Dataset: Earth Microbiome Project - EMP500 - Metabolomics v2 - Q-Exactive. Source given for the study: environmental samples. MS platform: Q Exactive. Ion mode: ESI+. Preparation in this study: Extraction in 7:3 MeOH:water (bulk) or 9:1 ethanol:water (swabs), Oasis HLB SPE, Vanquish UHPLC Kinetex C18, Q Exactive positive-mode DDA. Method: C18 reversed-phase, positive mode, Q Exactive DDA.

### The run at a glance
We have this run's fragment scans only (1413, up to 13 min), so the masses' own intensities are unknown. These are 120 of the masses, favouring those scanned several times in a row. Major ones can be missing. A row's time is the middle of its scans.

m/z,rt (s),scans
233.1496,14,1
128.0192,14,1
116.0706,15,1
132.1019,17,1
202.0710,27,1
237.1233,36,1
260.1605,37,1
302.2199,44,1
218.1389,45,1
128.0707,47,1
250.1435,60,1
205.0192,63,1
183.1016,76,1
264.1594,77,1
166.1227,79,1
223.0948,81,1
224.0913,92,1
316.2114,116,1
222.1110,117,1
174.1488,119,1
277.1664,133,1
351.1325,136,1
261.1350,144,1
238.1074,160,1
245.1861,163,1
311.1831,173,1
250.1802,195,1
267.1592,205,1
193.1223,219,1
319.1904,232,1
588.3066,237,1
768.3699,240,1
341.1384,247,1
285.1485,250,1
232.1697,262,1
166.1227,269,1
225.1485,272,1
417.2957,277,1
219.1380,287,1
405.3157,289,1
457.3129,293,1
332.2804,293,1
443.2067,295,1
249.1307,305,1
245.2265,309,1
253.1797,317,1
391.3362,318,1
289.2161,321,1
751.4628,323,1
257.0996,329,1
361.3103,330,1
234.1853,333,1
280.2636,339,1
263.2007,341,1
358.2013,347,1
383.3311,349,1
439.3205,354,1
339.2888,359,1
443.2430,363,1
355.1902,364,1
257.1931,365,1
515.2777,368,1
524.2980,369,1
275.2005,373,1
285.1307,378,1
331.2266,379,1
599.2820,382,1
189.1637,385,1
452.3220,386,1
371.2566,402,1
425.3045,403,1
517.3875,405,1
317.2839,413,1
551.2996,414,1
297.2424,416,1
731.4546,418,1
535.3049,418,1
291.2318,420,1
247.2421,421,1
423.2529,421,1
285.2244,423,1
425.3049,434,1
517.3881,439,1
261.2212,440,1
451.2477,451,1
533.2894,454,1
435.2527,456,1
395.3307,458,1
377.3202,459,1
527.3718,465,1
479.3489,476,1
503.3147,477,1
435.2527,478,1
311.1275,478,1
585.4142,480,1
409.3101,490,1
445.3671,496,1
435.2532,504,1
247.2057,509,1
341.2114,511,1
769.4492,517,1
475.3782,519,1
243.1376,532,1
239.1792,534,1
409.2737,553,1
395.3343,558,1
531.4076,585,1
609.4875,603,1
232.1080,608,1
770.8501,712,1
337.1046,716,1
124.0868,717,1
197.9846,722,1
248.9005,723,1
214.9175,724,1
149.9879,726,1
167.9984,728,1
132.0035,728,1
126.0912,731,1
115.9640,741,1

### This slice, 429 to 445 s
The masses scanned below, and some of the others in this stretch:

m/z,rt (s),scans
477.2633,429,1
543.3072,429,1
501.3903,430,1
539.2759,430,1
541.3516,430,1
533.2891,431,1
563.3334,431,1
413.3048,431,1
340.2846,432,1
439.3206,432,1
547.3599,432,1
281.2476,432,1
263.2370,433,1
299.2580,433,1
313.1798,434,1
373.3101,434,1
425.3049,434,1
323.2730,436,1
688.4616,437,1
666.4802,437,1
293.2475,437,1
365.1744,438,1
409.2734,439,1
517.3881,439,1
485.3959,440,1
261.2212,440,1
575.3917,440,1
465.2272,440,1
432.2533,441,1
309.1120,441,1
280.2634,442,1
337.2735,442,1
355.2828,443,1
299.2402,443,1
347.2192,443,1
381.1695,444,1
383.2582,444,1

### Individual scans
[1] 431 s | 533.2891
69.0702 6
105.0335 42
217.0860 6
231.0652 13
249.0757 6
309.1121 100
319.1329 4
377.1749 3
Ion formula probably C33H41O6+. Confidence 0.55.
Assigned peaks: 69.0702: C5H9+; 105.0335: C7H5O+; 217.0860: C13H13O3+; 231.0652: C13H11O4+; 249.0757: C13H13O5+; 309.1121: C19H17O4+

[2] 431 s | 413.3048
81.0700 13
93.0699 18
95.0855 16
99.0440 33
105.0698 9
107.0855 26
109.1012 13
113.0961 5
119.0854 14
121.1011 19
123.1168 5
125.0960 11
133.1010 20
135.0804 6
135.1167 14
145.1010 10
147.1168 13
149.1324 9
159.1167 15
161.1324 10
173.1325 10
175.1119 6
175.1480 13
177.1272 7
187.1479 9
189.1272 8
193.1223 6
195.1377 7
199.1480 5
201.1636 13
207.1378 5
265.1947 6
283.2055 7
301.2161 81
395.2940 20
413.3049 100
Ion formula C27H41O3+; adduct and structure open. Confidence 0.99.
Assigned peaks: 81.0700: C6H9+; 93.0699: C7H9+; 95.0855: C7H11+; 99.0440: C5H7O2+; 105.0698: C8H9+; 107.0855: C8H11+; 109.1012: C8H13+; 113.0961: C7H13O+; 119.0854: C9H11+; 123.1168: C9H15+; 125.0960: C8H13O+; 135.0804: C9H11O+; 149.1324: C11H17+; 161.1324: C12H17+; 173.1325: C13H17+; 175.1119: C12H15O+; 175.1480: C13H19+; 177.1272: C12H17O+; 187.1479: C14H19+; 189.1272: C13H17O+; 193.1223: C12H17O2+; 195.1377: C12H19O2+; 199.1480: C15H19+; 201.1636: C15H21+; 207.1378: C13H19O2+; 265.1947: C20H25+; 283.2055: C20H27O+; 301.2161: C20H29O2+; 395.2940: C27H39O2+; 413.3049: C27H41O3+ precursor

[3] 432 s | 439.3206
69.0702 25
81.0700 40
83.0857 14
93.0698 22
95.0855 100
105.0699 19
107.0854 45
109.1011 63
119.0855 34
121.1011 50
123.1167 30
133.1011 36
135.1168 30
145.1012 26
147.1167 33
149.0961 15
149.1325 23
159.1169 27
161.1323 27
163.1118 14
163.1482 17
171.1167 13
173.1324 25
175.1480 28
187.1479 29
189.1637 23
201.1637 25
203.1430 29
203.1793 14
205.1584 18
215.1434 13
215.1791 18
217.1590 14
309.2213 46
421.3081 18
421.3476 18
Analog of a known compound (CC(=CCCC(C)C1CCC2(C)C3=CCC4C(C)(C)C(=O)CCC4(C)C3CCC12C)C(=O)O); mass difference -16.0313, -CH4. 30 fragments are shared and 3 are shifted. So [M+H]+ of C29H42O3. Treat the relationship as a lead only.
Assigned peaks: 69.0702: C5H9+; 81.0700: C6H9+; 83.0857: C6H11+; 93.0698: C7H9+; 95.0855: C7H11+; 105.0699: C8H9+; 107.0854: C8H11+; 109.1011: C8H13+; 119.0855: C9H11+; 123.1167: C9H15+; 149.0961: C10H13O+; 149.1325: C11H17+; 161.1323: C12H17+; 163.1482: C12H19+; 171.1167: C13H15+; 173.1324: C13H17+; 175.1480: C13H19+; 187.1479: C14H19+; 189.1637: C14H21+; 201.1637: C15H21+; 203.1793: C15H23+; 205.1584: C14H21O+; 215.1791: C16H23+

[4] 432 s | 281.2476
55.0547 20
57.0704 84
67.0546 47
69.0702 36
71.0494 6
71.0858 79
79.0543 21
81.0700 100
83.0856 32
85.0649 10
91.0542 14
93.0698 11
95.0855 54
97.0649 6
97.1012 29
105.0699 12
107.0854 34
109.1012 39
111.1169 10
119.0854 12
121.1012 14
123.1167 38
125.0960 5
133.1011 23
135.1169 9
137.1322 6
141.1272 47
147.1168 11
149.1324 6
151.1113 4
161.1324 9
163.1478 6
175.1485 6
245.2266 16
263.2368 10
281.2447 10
Ion formula C18H33O2+; adduct and structure open. Confidence 1.00. Class: Fatty Acyls. Possibly formed in the source.
Assigned peaks: 55.0547: C4H7+; 57.0704: C4H9+; 67.0546: C5H7+; 69.0702: C5H9+; 71.0494: C4H7O+; 71.0858: C5H11+; 79.0543: C6H7+; 81.0700: C6H9+; 83.0856: C6H11+; 85.0649: C5H9O+; 91.0542: C7H7+; 93.0698: C7H9+; 95.0855: C7H11+; 97.0649: C6H9O+; 97.1012: C7H13+; 105.0699: C8H9+; 107.0854: C8H11+; 109.1012: C8H13+; 111.1169: C8H15+; 119.0854: C9H11+; 123.1167: C9H15+; 125.0960: C8H13O+; 137.1322: C10H17+; 141.1272: C9H17O+; 149.1324: C11H17+; 151.1113: C10H15O+; 163.1478: C12H19+; 245.2266: C18H29+; 263.2368: C18H31O+; 281.2447: C18H33O2+ precursor

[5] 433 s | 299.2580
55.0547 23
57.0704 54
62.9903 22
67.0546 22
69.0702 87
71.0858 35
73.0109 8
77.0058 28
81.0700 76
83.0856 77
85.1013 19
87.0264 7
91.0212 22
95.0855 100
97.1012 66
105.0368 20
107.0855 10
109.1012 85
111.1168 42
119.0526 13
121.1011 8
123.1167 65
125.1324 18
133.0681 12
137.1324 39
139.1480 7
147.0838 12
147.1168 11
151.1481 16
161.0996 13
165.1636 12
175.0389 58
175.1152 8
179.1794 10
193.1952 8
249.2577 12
Ion formula C18H35O3+; adduct and structure open. Confidence 1.00.
Assigned peaks: 55.0547: C4H7+; 57.0704: C4H9+; 67.0546: C5H7+; 69.0702: C5H9+; 71.0858: C5H11+; 81.0700: C6H9+; 83.0856: C6H11+; 85.1013: C6H13+; 95.0855: C7H11+; 97.1012: C7H13+; 107.0855: C8H11+; 109.1012: C8H13+; 111.1168: C8H15+; 123.1167: C9H15+; 125.1324: C9H17+; 137.1324: C10H17+; 139.1480: C10H19+; 151.1481: C11H19+; 165.1636: C12H21+; 179.1794: C13H23+; 193.1952: C14H25+

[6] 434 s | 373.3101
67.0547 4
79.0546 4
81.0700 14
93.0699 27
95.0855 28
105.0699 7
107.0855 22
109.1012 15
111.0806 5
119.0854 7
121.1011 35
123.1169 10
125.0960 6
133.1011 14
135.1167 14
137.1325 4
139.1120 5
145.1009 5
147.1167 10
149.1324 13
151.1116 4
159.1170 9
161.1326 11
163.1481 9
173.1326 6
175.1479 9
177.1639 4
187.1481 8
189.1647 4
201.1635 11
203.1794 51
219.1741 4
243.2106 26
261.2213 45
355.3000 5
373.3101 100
Ion formula C25H41O2+; adduct and structure open. Confidence 1.00.
Assigned peaks: 67.0547: C5H7+; 79.0546: C6H7+; 81.0700: C6H9+; 93.0699: C7H9+; 95.0855: C7H11+; 105.0699: C8H9+; 107.0855: C8H11+; 109.1012: C8H13+; 111.0806: C7H11O+; 119.0854: C9H11+; 123.1169: C9H15+; 125.0960: C8H13O+; 137.1325: C10H17+; 139.1120: C9H15O+; 149.1324: C11H17+; 151.1116: C10H15O+; 161.1326: C12H17+; 163.1481: C12H19+; 173.1326: C13H17+; 175.1479: C13H19+; 177.1639: C13H21+; 187.1481: C14H19+; 189.1647: C14H21+; 201.1635: C15H21+; 203.1794: C15H23+; 219.1741: C15H23O+; 243.2106: C18H27+; 261.2213: C18H29O+; 355.3000: C25H39O+; 373.3101: C25H41O2+ precursor

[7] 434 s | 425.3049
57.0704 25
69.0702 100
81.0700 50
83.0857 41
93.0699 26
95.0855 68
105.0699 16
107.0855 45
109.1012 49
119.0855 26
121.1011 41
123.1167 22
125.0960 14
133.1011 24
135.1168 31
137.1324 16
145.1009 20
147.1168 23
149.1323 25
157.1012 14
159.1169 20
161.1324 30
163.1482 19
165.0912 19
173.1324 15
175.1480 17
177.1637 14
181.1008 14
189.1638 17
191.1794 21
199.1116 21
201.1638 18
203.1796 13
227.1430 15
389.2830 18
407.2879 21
Ion formula C28H41O3+; adduct and structure open. Confidence 0.92.
Assigned peaks: 57.0704: C4H9+; 69.0702: C5H9+; 81.0700: C6H9+; 83.0857: C6H11+; 93.0699: C7H9+; 95.0855: C7H11+; 105.0699: C8H9+; 107.0855: C8H11+; 109.1012: C8H13+; 119.0855: C9H11+; 123.1167: C9H15+; 125.0960: C8H13O+; 137.1324: C10H17+; 149.1323: C11H17+; 157.1012: C12H13+; 161.1324: C12H17+; 163.1482: C12H19+; 165.0912: C10H13O2+; 173.1324: C13H17+; 175.1480: C13H19+; 177.1637: C13H21+; 181.1008: C14H13+; 189.1638: C14H21+; 191.1794: C14H23+; 199.1116: C14H15O+; 201.1638: C15H21+; 203.1796: C15H23+; 227.1430: C16H19O+; 389.2830: C28H37O+

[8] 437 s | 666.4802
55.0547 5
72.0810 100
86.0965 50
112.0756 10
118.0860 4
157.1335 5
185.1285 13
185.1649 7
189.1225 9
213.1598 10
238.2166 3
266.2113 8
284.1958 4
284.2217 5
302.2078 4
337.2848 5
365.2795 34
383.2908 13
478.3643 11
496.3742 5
Likely formula C35H63N5O7 ([M+H]+, ion C35H64N5O7+). Confidence 0.98.
Ranked candidates for C35H63N5O7 [M+H]+: Scopularide D, CCCCCCC(C)CC(C)C1CC(=O)NCC(=O)NC(C(C)C)C(=O)NC(CC(C)C)C(=O)NC(C)C(=O)NC(C(C)C)C(=O)O1 (24%); CCCCCCCCCCCC1CC(=O)NCC(=O)NC(C(C)C)C(=O)NC(CC(C)C)C(=O)NC(C)C(=O)NC(C(C)C)C(=O)O1 (in silico) (6%); CCCCCCCCCC(C)C1CC(=O)NCC(=O)NC(C(C)C)C(=O)NC(CC(C)C)C(=O)NC(C)C(=O)NC(C(C)C)C(=O)O1 (in silico) (3%); something else (67%)
Assigned peaks: 55.0547: C4H7+; 72.0810: C4H10N+; 86.0965: C5H12N+; 112.0756: C6H10NO+; 157.1335: C8H17N2O+; 185.1285: C9H17N2O2+; 185.1649: C10H21N2O+; 189.1225: C8H17N2O3+; 213.1598: C11H21N2O2+; 266.2113: C16H28NO2+; 284.2217: C16H30NO3+; 302.2078: C14H28N3O4+; 337.2848: C20H37N2O2+; 365.2795: C21H37N2O3+; 383.2908: C21H39N2O4+; 478.3643: C27H48N3O4+; 496.3742: C27H50N3O5+

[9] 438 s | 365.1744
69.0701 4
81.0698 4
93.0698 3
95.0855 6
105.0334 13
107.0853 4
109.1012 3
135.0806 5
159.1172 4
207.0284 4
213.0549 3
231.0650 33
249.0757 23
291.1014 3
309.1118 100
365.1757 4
Likely formula C23H24O4 ([M+H]+, ion C23H25O4+). Confidence 0.90.
Assigned peaks: 69.0701: C5H9+; 81.0698: C6H9+; 95.0855: C7H11+; 105.0334: C7H5O+; 107.0853: C8H11+; 135.0806: C9H11O+; 231.0650: C13H11O4+; 309.1118: C19H17O4+; 365.1757: C23H25O4+ precursor

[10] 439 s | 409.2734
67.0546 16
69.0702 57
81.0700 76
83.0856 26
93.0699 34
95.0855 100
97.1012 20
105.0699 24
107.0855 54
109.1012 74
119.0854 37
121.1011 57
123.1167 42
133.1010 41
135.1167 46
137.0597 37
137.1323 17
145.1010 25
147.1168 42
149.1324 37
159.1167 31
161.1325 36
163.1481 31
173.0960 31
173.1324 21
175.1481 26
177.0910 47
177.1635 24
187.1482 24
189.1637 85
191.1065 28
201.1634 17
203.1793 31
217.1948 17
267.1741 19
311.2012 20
Ion formula probably C27H37O3+. Confidence 0.78.
Assigned peaks: 67.0546: C5H7+; 69.0702: C5H9+; 81.0700: C6H9+; 83.0856: C6H11+; 93.0699: C7H9+; 95.0855: C7H11+; 97.1012: C7H13+; 105.0699: C8H9+; 107.0855: C8H11+; 109.1012: C8H13+; 119.0854: C9H11+; 123.1167: C9H15+; 137.0597: C8H9O2+; 137.1323: C10H17+; 149.1324: C11H17+; 161.1325: C12H17+; 163.1481: C12H19+; 173.0960: C12H13O+; 173.1324: C13H17+; 175.1481: C13H19+; 177.0910: C11H13O2+; 177.1635: C13H21+; 187.1482: C14H19+; 189.1637: C14H21+; 191.1065: C12H15O2+; 201.1634: C15H21+; 203.1793: C15H23+; 217.1948: C16H25+; 267.1741: C19H23O+; 311.2012: C21H27O2+

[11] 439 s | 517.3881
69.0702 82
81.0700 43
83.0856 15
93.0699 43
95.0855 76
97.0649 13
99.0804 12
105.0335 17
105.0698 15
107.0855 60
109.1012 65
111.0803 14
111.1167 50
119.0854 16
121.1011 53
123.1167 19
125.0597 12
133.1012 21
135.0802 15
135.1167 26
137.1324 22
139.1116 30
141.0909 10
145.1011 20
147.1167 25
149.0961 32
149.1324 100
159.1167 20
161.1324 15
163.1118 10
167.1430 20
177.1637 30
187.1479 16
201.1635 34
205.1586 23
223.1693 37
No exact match. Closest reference: alisol A 24-acetate, CC(=O)OC(C(O)CC(C)C1=C2CC(O)C3C4(C)CCC(=O)C(C)(C)C4CCC3(C)C2(C)CC1)C(C)(C)O ([M+H-H2O]+ 515.3731), shifted by +2.0157 (+H2). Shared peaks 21, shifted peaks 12. Ion formula C32H53O5+. The scaffold is a hypothesis.
Assigned peaks: 69.0702: C5H9+; 81.0700: C6H9+; 83.0856: C6H11+; 93.0699: C7H9+; 95.0855: C7H11+; 97.0649: C6H9O+; 99.0804: C6H11O+; 105.0698: C8H9+; 107.0855: C8H11+; 109.1012: C8H13+; 111.0803: C7H11O+; 111.1167: C8H15+; 119.0854: C9H11+; 123.1167: C9H15+; 135.0802: C9H11O+; 137.1324: C10H17+; 139.1116: C9H15O+; 149.0961: C10H13O+; 149.1324: C11H17+; 161.1324: C12H17+; 163.1118: C11H15O+; 177.1637: C13H21+; 187.1479: C14H19+; 201.1635: C15H21+

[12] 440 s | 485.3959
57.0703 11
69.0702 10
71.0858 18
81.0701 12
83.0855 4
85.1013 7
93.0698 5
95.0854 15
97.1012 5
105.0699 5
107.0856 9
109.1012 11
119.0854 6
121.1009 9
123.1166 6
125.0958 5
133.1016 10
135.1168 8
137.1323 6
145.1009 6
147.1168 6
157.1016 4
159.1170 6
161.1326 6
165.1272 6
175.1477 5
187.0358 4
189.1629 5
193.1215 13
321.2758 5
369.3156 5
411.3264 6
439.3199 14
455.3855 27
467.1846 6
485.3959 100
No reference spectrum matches. Candidate ion formulas, none certain: C27H53N2O5+, score 0.14. Mass differences fit CH2O to 455.3855. Fragments with one fitting formula: 165.1272 C11H17O+, 161.1326 C12H17+, 157.1016 C12H13+, 137.1323 C10H17+, 125.0958 C8H13O+, 123.1166 C9H15+, 119.0854 C9H11+, 109.1012 C8H13+, 107.0856 C8H11+, 105.0699 C8H9+, 97.1012 C7H13+, 95.0854 C7H11+, 93.0698 C7H9+, 85.1013 C6H13+, 83.0855 C6H11+, 81.0701 C6H9+, 71.0858 C5H11+, 69.0702 C5H9+, 57.0703 C4H9+.

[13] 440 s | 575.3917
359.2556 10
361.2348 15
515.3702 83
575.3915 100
Likely formula C32H56O7 ([M+Na]+, ion C32H56NaO7+). Confidence 0.98.
Ranked candidates for C32H56O7 [M+Na]+: 14-Deacetyl eurylene, CC(=O)OC(CCC(O)C1(C)CCC(C(C)(O)CCC=C(C)C)O1)C1(C)CCC(C(C)(O)CCC=C(C)C)O1 (19%); CC(=O)OC(CC=C(C)CCC(O)C(C)(C)O)C(C)(O)C1CCC2C(C)(CCC3C(C)(C)C(O)CCC23C)O1 (4%); something else (77%)
Assigned peaks: 359.2556: C21H36NaO3+; 361.2348: C20H34NaO4+; 515.3702: C30H52NaO5+; 575.3915: C32H56NaO7+ precursor

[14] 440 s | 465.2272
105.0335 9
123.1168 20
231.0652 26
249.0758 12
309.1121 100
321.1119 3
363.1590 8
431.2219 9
Ion formula probably C28H33O6+. Confidence 0.74.
Assigned peaks: 105.0335: C7H5O+; 123.1168: C9H15+; 231.0652: C13H11O4+; 249.0758: C13H13O5+; 309.1121: C19H17O4+; 363.1590: C23H23O4+

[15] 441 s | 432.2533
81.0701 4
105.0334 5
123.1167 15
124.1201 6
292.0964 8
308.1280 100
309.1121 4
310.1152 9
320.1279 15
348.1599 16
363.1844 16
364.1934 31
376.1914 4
Ion formula probably C28H34NO3+. Confidence 0.57.
Assigned peaks: 105.0334: C7H5O+; 123.1167: C9H15+; 292.0964: C18H14NO3+; 308.1280: C19H18NO3+; 320.1279: C20H18NO3+; 348.1599: C22H22NO3+

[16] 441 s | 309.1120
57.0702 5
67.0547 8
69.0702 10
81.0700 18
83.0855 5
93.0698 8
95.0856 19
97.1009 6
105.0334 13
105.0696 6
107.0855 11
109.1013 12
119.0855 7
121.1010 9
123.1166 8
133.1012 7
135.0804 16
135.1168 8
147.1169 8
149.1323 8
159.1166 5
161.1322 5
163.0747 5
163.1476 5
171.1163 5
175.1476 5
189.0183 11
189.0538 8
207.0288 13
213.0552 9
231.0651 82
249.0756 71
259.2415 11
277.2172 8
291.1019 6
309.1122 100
Ion formula C19H17O4+; adduct and structure open. Possibly formed in the source. Confidence 0.99.
Assigned peaks: 57.0702: C4H9+; 67.0547: C5H7+; 69.0702: C5H9+; 81.0700: C6H9+; 93.0698: C7H9+; 95.0856: C7H11+; 105.0334: C7H5O+; 105.0696: C8H9+; 107.0855: C8H11+; 119.0855: C9H11+; 135.0804: C9H11O+; 163.0747: C10H11O2+; 189.0538: C11H9O3+; 213.0552: C13H9O3+; 231.0651: C13H11O4+; 291.1019: C19H15O3+; 309.1122: C19H17O4+ precursor

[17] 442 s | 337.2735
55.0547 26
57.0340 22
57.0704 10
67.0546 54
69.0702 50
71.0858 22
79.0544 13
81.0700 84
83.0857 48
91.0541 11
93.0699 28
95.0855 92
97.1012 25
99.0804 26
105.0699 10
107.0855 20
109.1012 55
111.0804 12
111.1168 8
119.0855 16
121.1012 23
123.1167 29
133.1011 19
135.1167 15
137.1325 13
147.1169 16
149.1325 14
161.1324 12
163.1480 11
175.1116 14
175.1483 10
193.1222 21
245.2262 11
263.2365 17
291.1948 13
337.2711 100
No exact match. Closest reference: FA 18:1;O methyl ester ([M+H-H2O]+ 295.2632), shifted by +42.0106 (+C2H2O). (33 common, 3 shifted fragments) That gives C21H37O3+. The link is tentative.
Assigned peaks: 55.0547: C4H7+; 57.0704: C4H9+; 67.0546: C5H7+; 69.0702: C5H9+; 71.0858: C5H11+; 79.0544: C6H7+; 81.0700: C6H9+; 83.0857: C6H11+; 91.0541: C7H7+; 93.0699: C7H9+; 95.0855: C7H11+; 97.1012: C7H13+; 99.0804: C6H11O+; 105.0699: C8H9+; 107.0855: C8H11+; 109.1012: C8H13+; 111.0804: C7H11O+; 111.1168: C8H15+; 119.0855: C9H11+; 123.1167: C9H15+; 137.1325: C10H17+; 149.1325: C11H17+; 161.1324: C12H17+; 163.1480: C12H19+; 175.1116: C12H15O+; 175.1483: C13H19+; 193.1222: C12H17O2+; 245.2262: C18H29+; 263.2365: C18H31O+; 337.2711: C21H37O3+ precursor

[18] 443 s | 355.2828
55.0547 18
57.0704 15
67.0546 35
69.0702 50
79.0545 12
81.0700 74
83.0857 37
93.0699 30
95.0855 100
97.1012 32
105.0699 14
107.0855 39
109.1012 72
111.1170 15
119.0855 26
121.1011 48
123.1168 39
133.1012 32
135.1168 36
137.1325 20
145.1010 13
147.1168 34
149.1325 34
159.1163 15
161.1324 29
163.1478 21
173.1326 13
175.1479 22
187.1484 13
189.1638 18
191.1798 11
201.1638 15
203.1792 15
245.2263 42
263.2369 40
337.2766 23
Likely formula C21H38O4 ([M+H]+, ion C21H39O4+). Confidence 0.95.
Assigned peaks: 55.0547: C4H7+; 57.0704: C4H9+; 67.0546: C5H7+; 69.0702: C5H9+; 79.0545: C6H7+; 81.0700: C6H9+; 83.0857: C6H11+; 93.0699: C7H9+; 95.0855: C7H11+; 97.1012: C7H13+; 105.0699: C8H9+; 107.0855: C8H11+; 109.1012: C8H13+; 111.1170: C8H15+; 119.0855: C9H11+; 123.1168: C9H15+; 137.1325: C10H17+; 149.1325: C11H17+; 161.1324: C12H17+; 163.1478: C12H19+; 173.1326: C13H17+; 175.1479: C13H19+; 187.1484: C14H19+; 189.1638: C14H21+; 191.1798: C14H23+; 245.2263: C18H29+; 263.2369: C18H31O+

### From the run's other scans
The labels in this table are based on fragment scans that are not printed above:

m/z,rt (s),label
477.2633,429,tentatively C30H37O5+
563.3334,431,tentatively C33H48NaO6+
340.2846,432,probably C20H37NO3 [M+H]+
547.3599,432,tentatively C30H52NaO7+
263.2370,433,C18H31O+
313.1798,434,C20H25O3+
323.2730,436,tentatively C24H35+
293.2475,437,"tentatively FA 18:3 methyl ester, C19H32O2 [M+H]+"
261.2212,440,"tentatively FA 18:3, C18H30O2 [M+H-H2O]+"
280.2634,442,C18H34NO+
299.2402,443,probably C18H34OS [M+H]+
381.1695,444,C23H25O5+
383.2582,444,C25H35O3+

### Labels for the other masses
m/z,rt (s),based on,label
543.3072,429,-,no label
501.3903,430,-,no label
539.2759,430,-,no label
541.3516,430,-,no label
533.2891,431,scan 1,tentatively C33H41O6+
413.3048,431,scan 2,C27H41O3+
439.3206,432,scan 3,probably C29H42O3 [M+H]+
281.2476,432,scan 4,C18H33O2+
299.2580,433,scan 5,C18H35O3+
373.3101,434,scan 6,C25H41O2+
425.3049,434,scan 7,C28H41O3+
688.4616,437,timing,probably [M+Na]+ of the molecule that gives 666.4802 (C35H63N5O7)
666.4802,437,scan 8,probably C35H63N5O7 [M+H]+
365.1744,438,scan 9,probably C23H24O4 [M+H]+
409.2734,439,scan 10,tentatively C27H37O3+
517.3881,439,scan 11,C32H53O5+
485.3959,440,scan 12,no label
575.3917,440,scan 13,probably C32H56O7 [M+Na]+
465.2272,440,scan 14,tentatively C28H33O6+
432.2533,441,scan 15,tentatively C28H34NO3+
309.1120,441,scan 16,C19H17O4+
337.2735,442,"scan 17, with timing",probably [M+H-H2O]+ of the molecule that gives 355.2828 (C21H38O4)
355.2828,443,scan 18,probably C21H38O4 [M+H]+
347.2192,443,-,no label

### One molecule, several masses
- At 437 s, 2 masses probably come from one molecule, C35H63N5O7: 666.4802 [M+H]+ and 688.4616 [M+Na]+.
- At 443 s, 2 masses probably come from one molecule, C21H38O4: 355.2828 [M+H]+ and 337.2735 [M+H-H2O]+.